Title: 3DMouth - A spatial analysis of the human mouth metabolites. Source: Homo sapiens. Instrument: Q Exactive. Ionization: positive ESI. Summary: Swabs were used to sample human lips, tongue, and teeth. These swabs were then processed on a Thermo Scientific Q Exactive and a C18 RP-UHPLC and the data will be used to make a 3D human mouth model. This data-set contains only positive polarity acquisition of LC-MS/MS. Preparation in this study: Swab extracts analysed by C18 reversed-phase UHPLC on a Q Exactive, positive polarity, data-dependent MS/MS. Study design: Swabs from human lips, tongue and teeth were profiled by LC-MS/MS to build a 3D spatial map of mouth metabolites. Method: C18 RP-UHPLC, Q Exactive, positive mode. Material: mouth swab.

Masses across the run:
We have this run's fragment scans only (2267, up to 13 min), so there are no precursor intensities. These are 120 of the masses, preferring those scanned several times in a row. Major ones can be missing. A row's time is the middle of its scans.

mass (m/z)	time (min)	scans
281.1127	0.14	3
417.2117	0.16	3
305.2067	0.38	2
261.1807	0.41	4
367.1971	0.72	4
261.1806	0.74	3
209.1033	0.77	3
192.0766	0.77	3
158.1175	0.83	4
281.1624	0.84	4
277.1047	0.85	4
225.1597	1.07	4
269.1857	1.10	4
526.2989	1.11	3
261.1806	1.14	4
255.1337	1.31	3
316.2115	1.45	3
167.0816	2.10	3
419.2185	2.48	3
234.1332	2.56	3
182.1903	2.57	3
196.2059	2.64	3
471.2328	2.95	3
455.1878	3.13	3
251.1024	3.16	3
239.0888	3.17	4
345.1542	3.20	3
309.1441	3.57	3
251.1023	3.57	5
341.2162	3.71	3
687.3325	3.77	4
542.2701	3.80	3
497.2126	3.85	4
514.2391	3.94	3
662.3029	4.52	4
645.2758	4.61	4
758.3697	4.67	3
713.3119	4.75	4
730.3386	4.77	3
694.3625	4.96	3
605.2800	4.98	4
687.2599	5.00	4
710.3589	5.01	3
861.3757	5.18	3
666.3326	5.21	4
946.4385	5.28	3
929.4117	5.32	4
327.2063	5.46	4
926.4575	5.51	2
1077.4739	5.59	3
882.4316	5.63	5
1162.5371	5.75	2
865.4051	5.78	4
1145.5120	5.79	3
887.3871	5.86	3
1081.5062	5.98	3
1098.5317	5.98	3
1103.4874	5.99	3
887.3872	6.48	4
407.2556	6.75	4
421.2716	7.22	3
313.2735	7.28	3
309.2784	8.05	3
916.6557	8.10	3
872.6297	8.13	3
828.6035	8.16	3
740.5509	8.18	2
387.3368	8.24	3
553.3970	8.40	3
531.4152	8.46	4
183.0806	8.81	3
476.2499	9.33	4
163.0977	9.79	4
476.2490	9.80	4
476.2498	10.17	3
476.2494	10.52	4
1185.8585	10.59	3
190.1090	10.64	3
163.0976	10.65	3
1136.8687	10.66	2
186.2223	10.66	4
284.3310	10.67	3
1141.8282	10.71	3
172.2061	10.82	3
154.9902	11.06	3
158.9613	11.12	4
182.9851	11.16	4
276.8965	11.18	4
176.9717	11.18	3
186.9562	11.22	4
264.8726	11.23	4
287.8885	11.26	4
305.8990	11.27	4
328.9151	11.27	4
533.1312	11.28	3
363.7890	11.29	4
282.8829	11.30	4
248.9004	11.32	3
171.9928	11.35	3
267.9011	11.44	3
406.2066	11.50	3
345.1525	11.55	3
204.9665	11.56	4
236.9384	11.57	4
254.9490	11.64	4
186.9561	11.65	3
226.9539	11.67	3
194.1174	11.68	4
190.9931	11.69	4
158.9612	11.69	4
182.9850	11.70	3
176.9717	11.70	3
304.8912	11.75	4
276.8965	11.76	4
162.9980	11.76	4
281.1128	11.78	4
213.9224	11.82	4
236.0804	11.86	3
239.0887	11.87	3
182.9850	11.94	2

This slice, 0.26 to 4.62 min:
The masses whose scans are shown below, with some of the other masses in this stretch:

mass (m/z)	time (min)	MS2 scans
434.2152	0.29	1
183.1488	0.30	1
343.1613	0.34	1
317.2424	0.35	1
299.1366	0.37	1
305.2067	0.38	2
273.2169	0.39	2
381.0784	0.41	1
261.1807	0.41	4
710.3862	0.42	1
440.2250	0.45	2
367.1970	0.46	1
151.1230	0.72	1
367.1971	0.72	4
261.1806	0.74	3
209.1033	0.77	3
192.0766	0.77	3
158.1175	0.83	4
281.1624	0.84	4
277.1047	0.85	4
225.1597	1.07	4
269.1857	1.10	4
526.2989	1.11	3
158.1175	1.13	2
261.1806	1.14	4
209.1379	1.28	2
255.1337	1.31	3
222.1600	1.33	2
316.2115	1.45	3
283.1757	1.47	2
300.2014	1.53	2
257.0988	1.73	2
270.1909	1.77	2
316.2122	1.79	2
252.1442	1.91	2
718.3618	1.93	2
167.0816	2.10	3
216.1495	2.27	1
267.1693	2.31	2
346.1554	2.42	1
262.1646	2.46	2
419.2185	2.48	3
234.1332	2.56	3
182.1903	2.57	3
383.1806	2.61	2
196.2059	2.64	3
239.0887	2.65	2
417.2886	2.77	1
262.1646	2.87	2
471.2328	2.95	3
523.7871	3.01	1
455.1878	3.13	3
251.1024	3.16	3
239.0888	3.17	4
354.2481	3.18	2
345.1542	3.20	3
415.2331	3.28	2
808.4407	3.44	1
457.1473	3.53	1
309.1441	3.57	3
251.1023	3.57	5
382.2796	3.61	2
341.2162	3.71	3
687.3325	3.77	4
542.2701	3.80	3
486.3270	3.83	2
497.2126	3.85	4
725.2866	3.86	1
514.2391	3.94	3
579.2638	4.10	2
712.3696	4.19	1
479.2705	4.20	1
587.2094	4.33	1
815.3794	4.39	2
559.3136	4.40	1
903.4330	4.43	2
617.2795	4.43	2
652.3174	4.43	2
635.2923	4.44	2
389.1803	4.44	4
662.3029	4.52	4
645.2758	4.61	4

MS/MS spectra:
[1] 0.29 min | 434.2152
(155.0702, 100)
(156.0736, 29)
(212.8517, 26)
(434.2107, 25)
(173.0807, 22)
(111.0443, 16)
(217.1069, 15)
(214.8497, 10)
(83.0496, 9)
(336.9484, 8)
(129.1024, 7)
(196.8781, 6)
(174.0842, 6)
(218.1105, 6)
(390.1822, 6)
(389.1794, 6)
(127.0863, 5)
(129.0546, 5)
Small ions: 129.1024 C6H13N2O+, 111.0443 C6H7O2+, 83.0496 C5H7O+. Formula: undetermined. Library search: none.

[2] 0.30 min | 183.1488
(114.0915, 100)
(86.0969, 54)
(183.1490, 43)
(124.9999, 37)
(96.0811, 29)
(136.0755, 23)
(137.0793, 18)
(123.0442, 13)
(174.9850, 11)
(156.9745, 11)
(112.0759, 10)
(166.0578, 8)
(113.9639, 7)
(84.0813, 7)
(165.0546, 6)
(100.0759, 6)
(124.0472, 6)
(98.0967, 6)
Ion C10H19N2O+, likely [M+H]+ of C10H18N2O; structure open. A better scan would help confirm this. Estimated probability 0.73.
Assigned peaks:
  183.1490 = C10H19N2O+ precursor
  114.0915 = C6H12NO+
  112.0759 = C6H10NO+
  100.0759 = C5H10NO+
  98.0967 = C6H12N+
  96.0811 = C6H10N+
  86.0969 = C5H12N+
  84.0813 = C5H10N+

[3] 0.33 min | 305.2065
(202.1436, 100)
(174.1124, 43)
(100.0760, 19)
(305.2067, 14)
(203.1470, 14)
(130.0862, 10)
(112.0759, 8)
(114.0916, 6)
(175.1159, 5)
Tentative formulas, best first: C14H29N2O5+ 0.70. The first would be C14H28N2O5 as [M+H]+. If C14H29N2O5+: fragment formulas: 202.1436 C10H20NO3+, 174.1124 C8H16NO3+, 130.0862 C6H12NO2+, 114.0916 C6H12NO+, 112.0759 C6H10NO+, 100.0760 C5H10NO+. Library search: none.

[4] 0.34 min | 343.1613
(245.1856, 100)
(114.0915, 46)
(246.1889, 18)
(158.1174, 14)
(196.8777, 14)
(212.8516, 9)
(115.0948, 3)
Mass differences fit H3PO4 to 245.1856. Small ions: 114.0915 C6H12NO+. Formula: undetermined. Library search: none.

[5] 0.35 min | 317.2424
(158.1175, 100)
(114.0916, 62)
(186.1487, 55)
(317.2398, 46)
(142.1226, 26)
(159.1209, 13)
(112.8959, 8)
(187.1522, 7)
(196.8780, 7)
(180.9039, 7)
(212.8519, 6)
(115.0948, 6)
Small ions: 114.0916 C6H12NO+. Tentative formulas, best first: C16H33N2O4+ 0.18. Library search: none.

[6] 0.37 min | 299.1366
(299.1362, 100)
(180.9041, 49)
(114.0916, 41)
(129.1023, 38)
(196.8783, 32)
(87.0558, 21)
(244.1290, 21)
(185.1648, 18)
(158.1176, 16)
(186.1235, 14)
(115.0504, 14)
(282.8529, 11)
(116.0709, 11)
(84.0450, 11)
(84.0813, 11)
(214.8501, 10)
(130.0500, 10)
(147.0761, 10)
Best ion formula, uncertain: C10H24N2O6P+. Another ion of the same compound would help confirm this. Estimated probability 0.81.
Assigned peaks:
  299.1362 = C10H24N2O6P+ precursor
  158.1176 = C8H16NO2+
  147.0761 = C5H11N2O3+
  130.0500 = C5H8NO3+
  129.1023 = C6H13N2O+
  116.0709 = C5H10NO2+
  115.0504 = C4H7N2O2+
  114.0916 = C6H12NO+
  87.0558 = C3H7N2O+
  84.0813 = C5H10N+
  84.0450 = C4H6NO+

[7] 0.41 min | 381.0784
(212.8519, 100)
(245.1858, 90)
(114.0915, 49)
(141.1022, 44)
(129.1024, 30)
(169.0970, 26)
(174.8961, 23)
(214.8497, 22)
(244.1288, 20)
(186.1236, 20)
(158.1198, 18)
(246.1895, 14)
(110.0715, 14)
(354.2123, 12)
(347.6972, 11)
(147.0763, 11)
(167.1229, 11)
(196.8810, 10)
Likely inorganic or metal-containing ion. A better scan would help confirm this. Estimated probability 0.78.

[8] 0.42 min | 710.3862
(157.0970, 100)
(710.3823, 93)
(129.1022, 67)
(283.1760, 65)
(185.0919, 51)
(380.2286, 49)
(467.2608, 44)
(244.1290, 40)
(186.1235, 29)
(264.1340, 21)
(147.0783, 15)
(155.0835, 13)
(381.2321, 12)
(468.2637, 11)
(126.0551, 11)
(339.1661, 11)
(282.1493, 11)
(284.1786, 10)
Ion C31H52N9O10+, likely [M+H]+ of C31H51N9O10; structure open. Estimated probability 0.85.
Chance of each structure for C31H51N9O10 [M+H]+:
  NCCCCC(NC(=O)CNC(=O)C1CCCN1C(=O)C1CCCN1C(=O)C(N)CO)C(=O)N1CCCC1C(=O)NC(CCC(N)=O)C(=O)O (in silico) 0.19
  none of these 0.81
Assigned peaks:
  710.3823 = C31H52N9O10+ precursor
  282.1493 = C18H20NO2+
  264.1340 = C13H18N3O3+
  244.1290 = C10H18N3O4+
  186.1235 = C8H16N3O2+
  185.0919 = C8H13N2O3+
  157.0970 = C7H13N2O2+
  129.1022 = C6H13N2O+
  126.0551 = C6H8NO2+

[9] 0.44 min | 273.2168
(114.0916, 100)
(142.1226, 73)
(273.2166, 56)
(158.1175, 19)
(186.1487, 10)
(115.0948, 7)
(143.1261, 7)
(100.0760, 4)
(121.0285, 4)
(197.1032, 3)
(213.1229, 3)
Tentative formulas, best first: C14H29N2O3+ 0.58. The first would be C14H28N2O3 as [M+H]+. If C14H29N2O3+: fragment formulas: 186.1487 C10H20NO2+, 158.1175 C8H16NO2+, 142.1226 C8H16NO+, 114.0916 C6H12NO+, 100.0760 C5H10NO+. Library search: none.

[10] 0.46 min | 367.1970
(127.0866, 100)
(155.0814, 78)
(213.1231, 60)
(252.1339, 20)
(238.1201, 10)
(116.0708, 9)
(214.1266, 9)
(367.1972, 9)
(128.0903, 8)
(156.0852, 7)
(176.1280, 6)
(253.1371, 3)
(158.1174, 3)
Likely NCC(=O)N1CCCC1C(=O)N1CCCC1C(=O)N1CCCC1C(=O)O or a close isomer (C17H26N4O5, [M+H]+). Estimated probability 0.74. Likely class: Polypeptides.
Assigned peaks:
  367.1972 = C17H27N4O5+ precursor
  252.1339 = C12H18N3O3+
  213.1231 = C10H17N2O3+
  176.1280 = C8H18NO3+
  127.0866 = C6H11N2O+
  116.0708 = C5H10NO2+

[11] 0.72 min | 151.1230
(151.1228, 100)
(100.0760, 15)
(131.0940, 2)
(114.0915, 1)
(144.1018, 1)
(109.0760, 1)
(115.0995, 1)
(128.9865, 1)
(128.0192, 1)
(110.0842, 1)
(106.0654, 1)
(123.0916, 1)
Best ion formula, uncertain: C9H15N2+.

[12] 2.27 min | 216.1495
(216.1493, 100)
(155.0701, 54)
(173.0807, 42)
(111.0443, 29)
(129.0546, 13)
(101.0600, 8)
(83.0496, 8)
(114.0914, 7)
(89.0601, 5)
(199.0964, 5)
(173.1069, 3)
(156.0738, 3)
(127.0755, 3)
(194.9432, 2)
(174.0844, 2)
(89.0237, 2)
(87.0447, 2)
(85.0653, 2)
Formula: undetermined. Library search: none.

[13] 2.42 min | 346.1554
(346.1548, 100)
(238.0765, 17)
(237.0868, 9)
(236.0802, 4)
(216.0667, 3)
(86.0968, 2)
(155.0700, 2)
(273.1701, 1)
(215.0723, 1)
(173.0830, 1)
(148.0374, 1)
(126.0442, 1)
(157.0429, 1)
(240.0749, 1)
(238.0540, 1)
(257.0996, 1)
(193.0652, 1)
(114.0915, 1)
Small ions: 114.0915 C6H12NO+, 86.0968 C5H12N+. Formula: undetermined. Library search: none.

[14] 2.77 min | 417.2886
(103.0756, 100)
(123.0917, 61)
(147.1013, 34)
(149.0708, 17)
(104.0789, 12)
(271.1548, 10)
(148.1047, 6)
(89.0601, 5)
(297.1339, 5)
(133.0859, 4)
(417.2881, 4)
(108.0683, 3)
Small ions: 123.0917 C7H11N2+, 103.0756 C5H11O2+, 89.0601 C4H9O2+. Tentative formulas, best first: C20H41N4O3S+ 0.38. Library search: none.

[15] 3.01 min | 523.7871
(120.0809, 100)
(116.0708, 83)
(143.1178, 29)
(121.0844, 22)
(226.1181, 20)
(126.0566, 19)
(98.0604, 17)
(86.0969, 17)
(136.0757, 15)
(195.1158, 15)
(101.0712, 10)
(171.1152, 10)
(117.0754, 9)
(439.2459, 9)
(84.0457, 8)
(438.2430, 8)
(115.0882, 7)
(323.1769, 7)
Small ions: 136.0757 C8H10NO+, 120.0809 C8H10N+, 116.0708 C5H10NO2+, 101.0712 C4H9N2O+, 98.0604 C5H8NO+, 86.0969 C5H12N+. Commonly read as 120.0809 (phenylalanine immonium), 86.0969 (leucine or isoleucine immonium), though other structures fit. Formula: undetermined. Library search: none.

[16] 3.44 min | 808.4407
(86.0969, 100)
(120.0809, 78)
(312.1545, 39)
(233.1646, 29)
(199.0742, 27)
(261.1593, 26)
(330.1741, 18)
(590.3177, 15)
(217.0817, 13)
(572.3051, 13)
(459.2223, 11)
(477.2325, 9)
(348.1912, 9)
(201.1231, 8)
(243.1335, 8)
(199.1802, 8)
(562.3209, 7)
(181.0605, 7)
Ion C38H62N7O12+, likely [M+H]+ of C38H61N7O12; structure open. Estimated probability 0.87.
Assigned peaks:
  572.3051 = C24H42N7O9+
  562.3209 = C23H44N7O9+
  330.1741 = C8H24N7O7+
  233.1646 = C14H21N2O+
  217.0817 = C8H13N2O5+
  201.1231 = C9H17N2O3+
  199.1802 = C11H23N2O+
  199.0742 = C11H9N3O+•
  181.0605 = C8H9N2O3+
  120.0809 = C8H10N+
  86.0969 = C5H12N+

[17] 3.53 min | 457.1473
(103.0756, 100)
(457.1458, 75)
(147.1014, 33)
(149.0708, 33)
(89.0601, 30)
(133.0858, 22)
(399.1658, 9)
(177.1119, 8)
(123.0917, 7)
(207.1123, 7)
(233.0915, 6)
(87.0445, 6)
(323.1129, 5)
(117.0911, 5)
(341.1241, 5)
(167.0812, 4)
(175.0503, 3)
Small ions: 123.0917 C7H11N2+, 117.0911 C6H13O2+, 103.0756 C5H11O2+, 89.0601 C4H9O2+, 87.0445 C4H7O2+. Commonly read as 89.0601 (polyethylene glycol unit), though other structures fit. Formula: undetermined. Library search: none.

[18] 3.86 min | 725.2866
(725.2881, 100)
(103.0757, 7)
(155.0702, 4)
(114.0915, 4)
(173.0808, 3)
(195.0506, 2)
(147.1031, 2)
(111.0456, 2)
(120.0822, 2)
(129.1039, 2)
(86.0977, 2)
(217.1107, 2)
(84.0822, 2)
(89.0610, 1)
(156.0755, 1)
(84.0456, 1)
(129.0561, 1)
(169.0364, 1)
Small ions: 114.0915 C6H12NO+, 103.0757 C5H11O2+. Formula: undetermined. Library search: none.

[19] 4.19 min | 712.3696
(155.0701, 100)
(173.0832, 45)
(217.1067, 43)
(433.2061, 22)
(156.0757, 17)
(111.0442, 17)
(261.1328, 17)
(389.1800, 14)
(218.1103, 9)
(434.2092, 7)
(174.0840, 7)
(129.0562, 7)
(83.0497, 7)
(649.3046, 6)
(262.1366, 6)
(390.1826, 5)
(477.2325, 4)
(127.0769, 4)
Small ions: 111.0442 C6H7O2+, 83.0497 C5H7O+. Formula: undetermined. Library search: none.

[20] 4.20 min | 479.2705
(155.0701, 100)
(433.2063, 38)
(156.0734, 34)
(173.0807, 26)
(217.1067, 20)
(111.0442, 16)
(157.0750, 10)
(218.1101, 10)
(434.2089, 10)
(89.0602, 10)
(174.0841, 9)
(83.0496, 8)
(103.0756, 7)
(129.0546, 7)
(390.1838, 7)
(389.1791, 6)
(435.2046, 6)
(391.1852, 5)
Small ions: 111.0442 C6H7O2+, 103.0756 C5H11O2+, 89.0602 C4H9O2+, 83.0496 C5H7O+. Formula: undetermined. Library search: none.

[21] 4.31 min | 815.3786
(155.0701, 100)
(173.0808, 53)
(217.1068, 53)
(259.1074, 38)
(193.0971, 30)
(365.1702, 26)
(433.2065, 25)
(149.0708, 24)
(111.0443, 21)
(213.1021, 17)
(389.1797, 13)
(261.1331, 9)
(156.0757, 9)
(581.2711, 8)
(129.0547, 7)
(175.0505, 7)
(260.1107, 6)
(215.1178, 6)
Small ions: 129.0547 C6H9O3+, 111.0443 C6H7O2+. Formula: undetermined. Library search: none.

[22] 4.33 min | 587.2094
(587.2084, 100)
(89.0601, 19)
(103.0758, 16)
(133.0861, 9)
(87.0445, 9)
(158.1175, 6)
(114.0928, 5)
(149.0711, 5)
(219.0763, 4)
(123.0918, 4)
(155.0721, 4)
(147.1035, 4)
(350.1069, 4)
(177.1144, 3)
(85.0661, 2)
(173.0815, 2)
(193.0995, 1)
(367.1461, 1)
Small ions: 133.0861 C6H13O3+, 123.0918 C7H11N2+, 103.0758 C5H11O2+, 89.0601 C4H9O2+, 87.0445 C4H7O2+. Commonly read as 133.0861 (polyethylene glycol unit), 89.0601 (polyethylene glycol unit), though other structures fit. Formula: undetermined. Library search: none.

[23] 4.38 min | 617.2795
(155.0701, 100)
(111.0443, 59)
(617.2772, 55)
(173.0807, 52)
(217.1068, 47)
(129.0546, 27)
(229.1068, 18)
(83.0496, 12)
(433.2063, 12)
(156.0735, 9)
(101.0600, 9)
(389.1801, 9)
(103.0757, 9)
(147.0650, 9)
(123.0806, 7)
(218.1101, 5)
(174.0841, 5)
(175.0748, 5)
Best ion formula, uncertain: C27H46NaO14+. Another ion of the same compound would help confirm this. Estimated probability 0.54.
Assigned peaks:
  617.2772 = C27H46NaO14+ precursor
  229.1068 = C11H17O5+
  217.1068 = C10H17O5+
  175.0748 = C11H11O2+
  147.0650 = C6H11O4+
  129.0546 = C6H9O3+
  123.0806 = C8H11O+
  111.0443 = C6H7O2+
  103.0757 = C5H11O2+
  101.0600 = C5H9O2+
  83.0496 = C5H7O+

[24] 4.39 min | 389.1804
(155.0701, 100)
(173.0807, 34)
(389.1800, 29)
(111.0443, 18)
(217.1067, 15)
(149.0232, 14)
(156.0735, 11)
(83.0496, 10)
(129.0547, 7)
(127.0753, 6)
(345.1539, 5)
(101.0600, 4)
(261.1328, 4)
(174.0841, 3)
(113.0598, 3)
[M+H]+ of C18H28O9; a weak lead is 1,4,7,14,17-pentaoxacyclotricosane-8,13,18,23-tetrone, O=C1CCCCC(=O)OCCOC(=O)CCCCC(=O)OCCOCCO1 or something close to it. Estimated probability 0.52.
Chance of each structure for C18H28O9 [M+H]+:
  1,4,7,14,17-pentaoxacyclotricosane-8,13,18,23-tetrone, O=C1CCCCC(=O)OCCOC(=O)CCCCC(=O)OCCOCCO1 0.38
  none of these 0.62
Assigned peaks:
  389.1800 = C18H29O9+ precursor
  345.1539 = C16H25O8+
  217.1067 = C10H17O5+
  149.0232 = C8H5O3+
  129.0547 = C6H9O3+
  127.0753 = C7H11O2+
  111.0443 = C6H7O2+
  101.0600 = C5H9O2+
  83.0496 = C5H7O+

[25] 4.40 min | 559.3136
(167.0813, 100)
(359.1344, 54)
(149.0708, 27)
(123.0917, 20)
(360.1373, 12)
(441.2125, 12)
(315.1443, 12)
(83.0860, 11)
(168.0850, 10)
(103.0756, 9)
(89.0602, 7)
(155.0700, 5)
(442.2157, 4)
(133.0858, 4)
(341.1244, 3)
Small ions: 123.0917 C7H11N2+, 103.0756 C5H11O2+, 89.0602 C4H9O2+, 83.0860 C6H11+. Formula: undetermined. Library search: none.

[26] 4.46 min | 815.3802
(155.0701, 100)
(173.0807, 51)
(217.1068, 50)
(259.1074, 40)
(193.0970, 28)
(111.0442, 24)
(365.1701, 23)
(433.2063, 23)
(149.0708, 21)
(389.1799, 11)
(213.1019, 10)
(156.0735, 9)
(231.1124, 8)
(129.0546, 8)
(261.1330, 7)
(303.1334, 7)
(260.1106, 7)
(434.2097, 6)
Small ions: 111.0442 C6H7O2+. Formula: undetermined. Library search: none.

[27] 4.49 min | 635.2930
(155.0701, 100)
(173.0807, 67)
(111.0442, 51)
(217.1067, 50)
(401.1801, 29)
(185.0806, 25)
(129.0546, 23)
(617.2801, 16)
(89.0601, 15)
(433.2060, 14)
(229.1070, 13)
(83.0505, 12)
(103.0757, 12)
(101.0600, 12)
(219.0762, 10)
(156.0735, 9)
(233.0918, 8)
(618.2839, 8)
Best ion formula, uncertain: C29H47O15+. Estimated probability 0.90.
Assigned peaks:
  617.2801 = C29H45O14+
  433.2060 = C20H33O10+
  401.1801 = C19H29O9+
  229.1070 = C11H17O5+
  217.1067 = C10H17O5+
  185.0806 = C9H13O4+
  129.0546 = C6H9O3+
  111.0442 = C6H7O2+
  103.0757 = C5H11O2+
  101.0600 = C5H9O2+
  89.0601 = C4H9O2+

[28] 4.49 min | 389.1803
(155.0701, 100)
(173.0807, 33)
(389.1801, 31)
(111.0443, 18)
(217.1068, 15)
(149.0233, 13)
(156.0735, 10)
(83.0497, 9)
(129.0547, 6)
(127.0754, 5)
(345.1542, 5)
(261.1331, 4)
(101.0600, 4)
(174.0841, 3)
Best ion formula, uncertain: C18H29O9+. Possibly formed in the source. Estimated probability 0.85.
Assigned peaks:
  389.1801 = C18H29O9+ precursor
  345.1542 = C16H25O8+
  261.1331 = C12H21O6+
  217.1068 = C10H17O5+
  149.0233 = C8H5O3+
  129.0547 = C6H9O3+
  127.0754 = C7H11O2+
  111.0443 = C6H7O2+
  83.0497 = C5H7O+

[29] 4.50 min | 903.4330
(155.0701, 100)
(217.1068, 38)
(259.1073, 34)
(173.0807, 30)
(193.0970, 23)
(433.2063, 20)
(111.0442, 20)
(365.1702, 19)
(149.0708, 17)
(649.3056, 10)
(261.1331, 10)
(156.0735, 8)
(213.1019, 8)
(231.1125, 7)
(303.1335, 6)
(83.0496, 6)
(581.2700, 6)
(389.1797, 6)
Small ions: 111.0442 C6H7O2+, 83.0496 C5H7O+. Formula: undetermined. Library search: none.

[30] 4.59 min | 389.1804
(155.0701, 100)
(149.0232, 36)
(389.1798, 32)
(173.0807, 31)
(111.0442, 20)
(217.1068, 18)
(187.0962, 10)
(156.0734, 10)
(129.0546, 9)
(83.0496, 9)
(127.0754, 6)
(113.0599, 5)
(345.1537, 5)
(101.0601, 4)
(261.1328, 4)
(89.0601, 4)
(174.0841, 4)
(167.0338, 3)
[M+H]+ of C18H28O9; best candidate, uncertain: 1,4,7,14,17-pentaoxacyclotricosane-8,13,18,23-tetrone, O=C1CCCCC(=O)OCCOC(=O)CCCCC(=O)OCCOCCO1. Estimated probability 0.65.
Chance of each structure for C18H28O9 [M+H]+:
  1,4,7,14,17-pentaoxacyclotricosane-8,13,18,23-tetrone, O=C1CCCCC(=O)OCCOC(=O)CCCCC(=O)OCCOCCO1 0.65
  none of these 0.35
Assigned peaks:
  389.1798 = C18H29O9+ precursor
  345.1537 = C16H25O8+
  217.1068 = C10H17O5+
  187.0962 = C9H15O4+
  149.0232 = C8H5O3+
  129.0546 = C6H9O3+
  127.0754 = C7H11O2+
  113.0599 = C6H9O2+
  111.0442 = C6H7O2+
  101.0601 = C5H9O2+
  83.0496 = C5H7O+

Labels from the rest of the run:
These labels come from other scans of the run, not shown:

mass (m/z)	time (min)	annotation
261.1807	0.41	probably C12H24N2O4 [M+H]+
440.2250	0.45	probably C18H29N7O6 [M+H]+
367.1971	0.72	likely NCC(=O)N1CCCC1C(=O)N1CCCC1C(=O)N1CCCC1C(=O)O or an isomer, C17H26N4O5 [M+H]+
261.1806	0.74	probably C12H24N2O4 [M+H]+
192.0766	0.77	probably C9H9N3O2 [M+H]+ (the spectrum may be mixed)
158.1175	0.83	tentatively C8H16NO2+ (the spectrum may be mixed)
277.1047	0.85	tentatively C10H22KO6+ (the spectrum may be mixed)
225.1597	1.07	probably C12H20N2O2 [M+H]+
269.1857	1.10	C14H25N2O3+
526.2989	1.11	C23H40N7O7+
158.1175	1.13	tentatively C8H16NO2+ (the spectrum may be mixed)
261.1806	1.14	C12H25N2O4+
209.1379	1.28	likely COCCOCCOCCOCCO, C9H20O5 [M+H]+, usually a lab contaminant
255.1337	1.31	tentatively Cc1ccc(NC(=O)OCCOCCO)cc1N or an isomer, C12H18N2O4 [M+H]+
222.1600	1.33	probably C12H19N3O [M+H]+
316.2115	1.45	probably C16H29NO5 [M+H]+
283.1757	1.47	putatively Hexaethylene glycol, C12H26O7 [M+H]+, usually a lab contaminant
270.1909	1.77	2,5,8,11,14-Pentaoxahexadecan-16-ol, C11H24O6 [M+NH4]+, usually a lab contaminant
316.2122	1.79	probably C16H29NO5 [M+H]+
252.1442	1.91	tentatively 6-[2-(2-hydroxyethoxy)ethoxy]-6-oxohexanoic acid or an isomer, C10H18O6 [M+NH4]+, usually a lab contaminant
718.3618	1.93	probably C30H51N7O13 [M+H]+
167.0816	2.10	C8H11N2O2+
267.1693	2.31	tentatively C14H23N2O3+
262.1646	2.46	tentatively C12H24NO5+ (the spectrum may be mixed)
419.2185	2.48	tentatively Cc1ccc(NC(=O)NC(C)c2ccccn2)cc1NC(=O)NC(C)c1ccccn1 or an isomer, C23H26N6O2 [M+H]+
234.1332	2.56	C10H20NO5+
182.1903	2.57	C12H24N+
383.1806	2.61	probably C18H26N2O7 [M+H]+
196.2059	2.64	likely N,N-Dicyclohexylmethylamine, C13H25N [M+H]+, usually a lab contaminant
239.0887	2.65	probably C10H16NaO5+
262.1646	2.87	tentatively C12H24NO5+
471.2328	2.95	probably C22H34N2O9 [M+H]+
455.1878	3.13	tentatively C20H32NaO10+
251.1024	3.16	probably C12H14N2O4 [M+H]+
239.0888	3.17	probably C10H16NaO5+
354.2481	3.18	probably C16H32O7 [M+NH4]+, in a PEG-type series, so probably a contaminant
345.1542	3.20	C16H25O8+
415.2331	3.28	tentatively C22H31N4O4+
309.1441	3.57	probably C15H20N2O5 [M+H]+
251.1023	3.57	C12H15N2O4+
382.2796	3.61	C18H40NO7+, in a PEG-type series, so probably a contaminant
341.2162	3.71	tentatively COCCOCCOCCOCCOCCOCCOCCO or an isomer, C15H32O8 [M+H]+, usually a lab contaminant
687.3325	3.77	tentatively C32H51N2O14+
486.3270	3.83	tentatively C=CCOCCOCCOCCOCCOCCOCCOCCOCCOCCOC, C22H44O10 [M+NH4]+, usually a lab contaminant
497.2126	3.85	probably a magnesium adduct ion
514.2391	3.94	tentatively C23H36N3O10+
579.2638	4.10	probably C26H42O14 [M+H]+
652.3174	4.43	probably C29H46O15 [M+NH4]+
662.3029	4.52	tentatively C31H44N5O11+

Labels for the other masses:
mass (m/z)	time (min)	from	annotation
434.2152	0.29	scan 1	unknown
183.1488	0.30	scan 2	probably C10H18N2O [M+H]+
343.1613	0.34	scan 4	unknown
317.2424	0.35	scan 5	unknown
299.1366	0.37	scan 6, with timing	tentatively C10H24N2O6P+, though it may just be [M+K]+ of the molecule that gives 261.1807 (C12H24N2O4)
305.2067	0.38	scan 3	unknown
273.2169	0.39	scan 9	unknown
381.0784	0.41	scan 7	probably an inorganic or metal-containing ion
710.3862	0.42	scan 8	probably C31H51N9O10 [M+H]+
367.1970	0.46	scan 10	likely NCC(=O)N1CCCC1C(=O)N1CCCC1C(=O)N1CCCC1C(=O)O or an isomer, C17H26N4O5 [M+H]+
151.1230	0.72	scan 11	tentatively C9H15N2+
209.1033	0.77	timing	probably [M+NH4]+ of the molecule that gives 192.0766 (C9H9N3O2)
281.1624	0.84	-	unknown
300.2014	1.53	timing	probably [M+NH4]+ of the molecule that gives 283.1757 (putatively Hexaethylene glycol), usually a lab contaminant
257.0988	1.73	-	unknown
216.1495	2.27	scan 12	unknown
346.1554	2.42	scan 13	unknown
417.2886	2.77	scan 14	unknown
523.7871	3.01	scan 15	unknown
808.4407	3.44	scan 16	probably C38H61N7O12 [M+H]+
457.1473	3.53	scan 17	unknown
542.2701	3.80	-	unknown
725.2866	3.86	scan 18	unknown
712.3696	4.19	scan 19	unknown
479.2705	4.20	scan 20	unknown
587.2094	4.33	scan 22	unknown
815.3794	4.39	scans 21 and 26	unknown
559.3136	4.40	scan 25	unknown
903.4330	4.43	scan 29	unknown
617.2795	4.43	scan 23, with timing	tentatively C27H46NaO14+, though it may just be [M+H-H2O]+ of the molecule that gives 652.3174 (C29H46O15)
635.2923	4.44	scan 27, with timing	probably [M+H]+ of the molecule that gives 652.3174 (C29H46O15)
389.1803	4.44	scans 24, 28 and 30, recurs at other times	tentatively 1,4,7,14,17-pentaoxacyclotricosane-8,13,18,23-tetrone or an isomer, C18H28O9 [M+H]+, usually a lab contaminant (perhaps background, or a peak's tail)
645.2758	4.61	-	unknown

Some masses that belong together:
- At 0.77 min, 2 masses probably come from one molecule, C9H9N3O2: 192.0766 [M+H]+ and 209.1033 [M+NH4]+.
- At 1.47 min, 2 masses probably come from one molecule, putatively Hexaethylene glycol (C12H26O7), usually a lab contaminant: 283.1757 [M+H]+ and 300.2014 [M+NH4]+.
- At 4.43 min, 2 masses probably come from one molecule, C29H46O15: 652.3174 [M+NH4]+ and 635.2923 [M+H]+.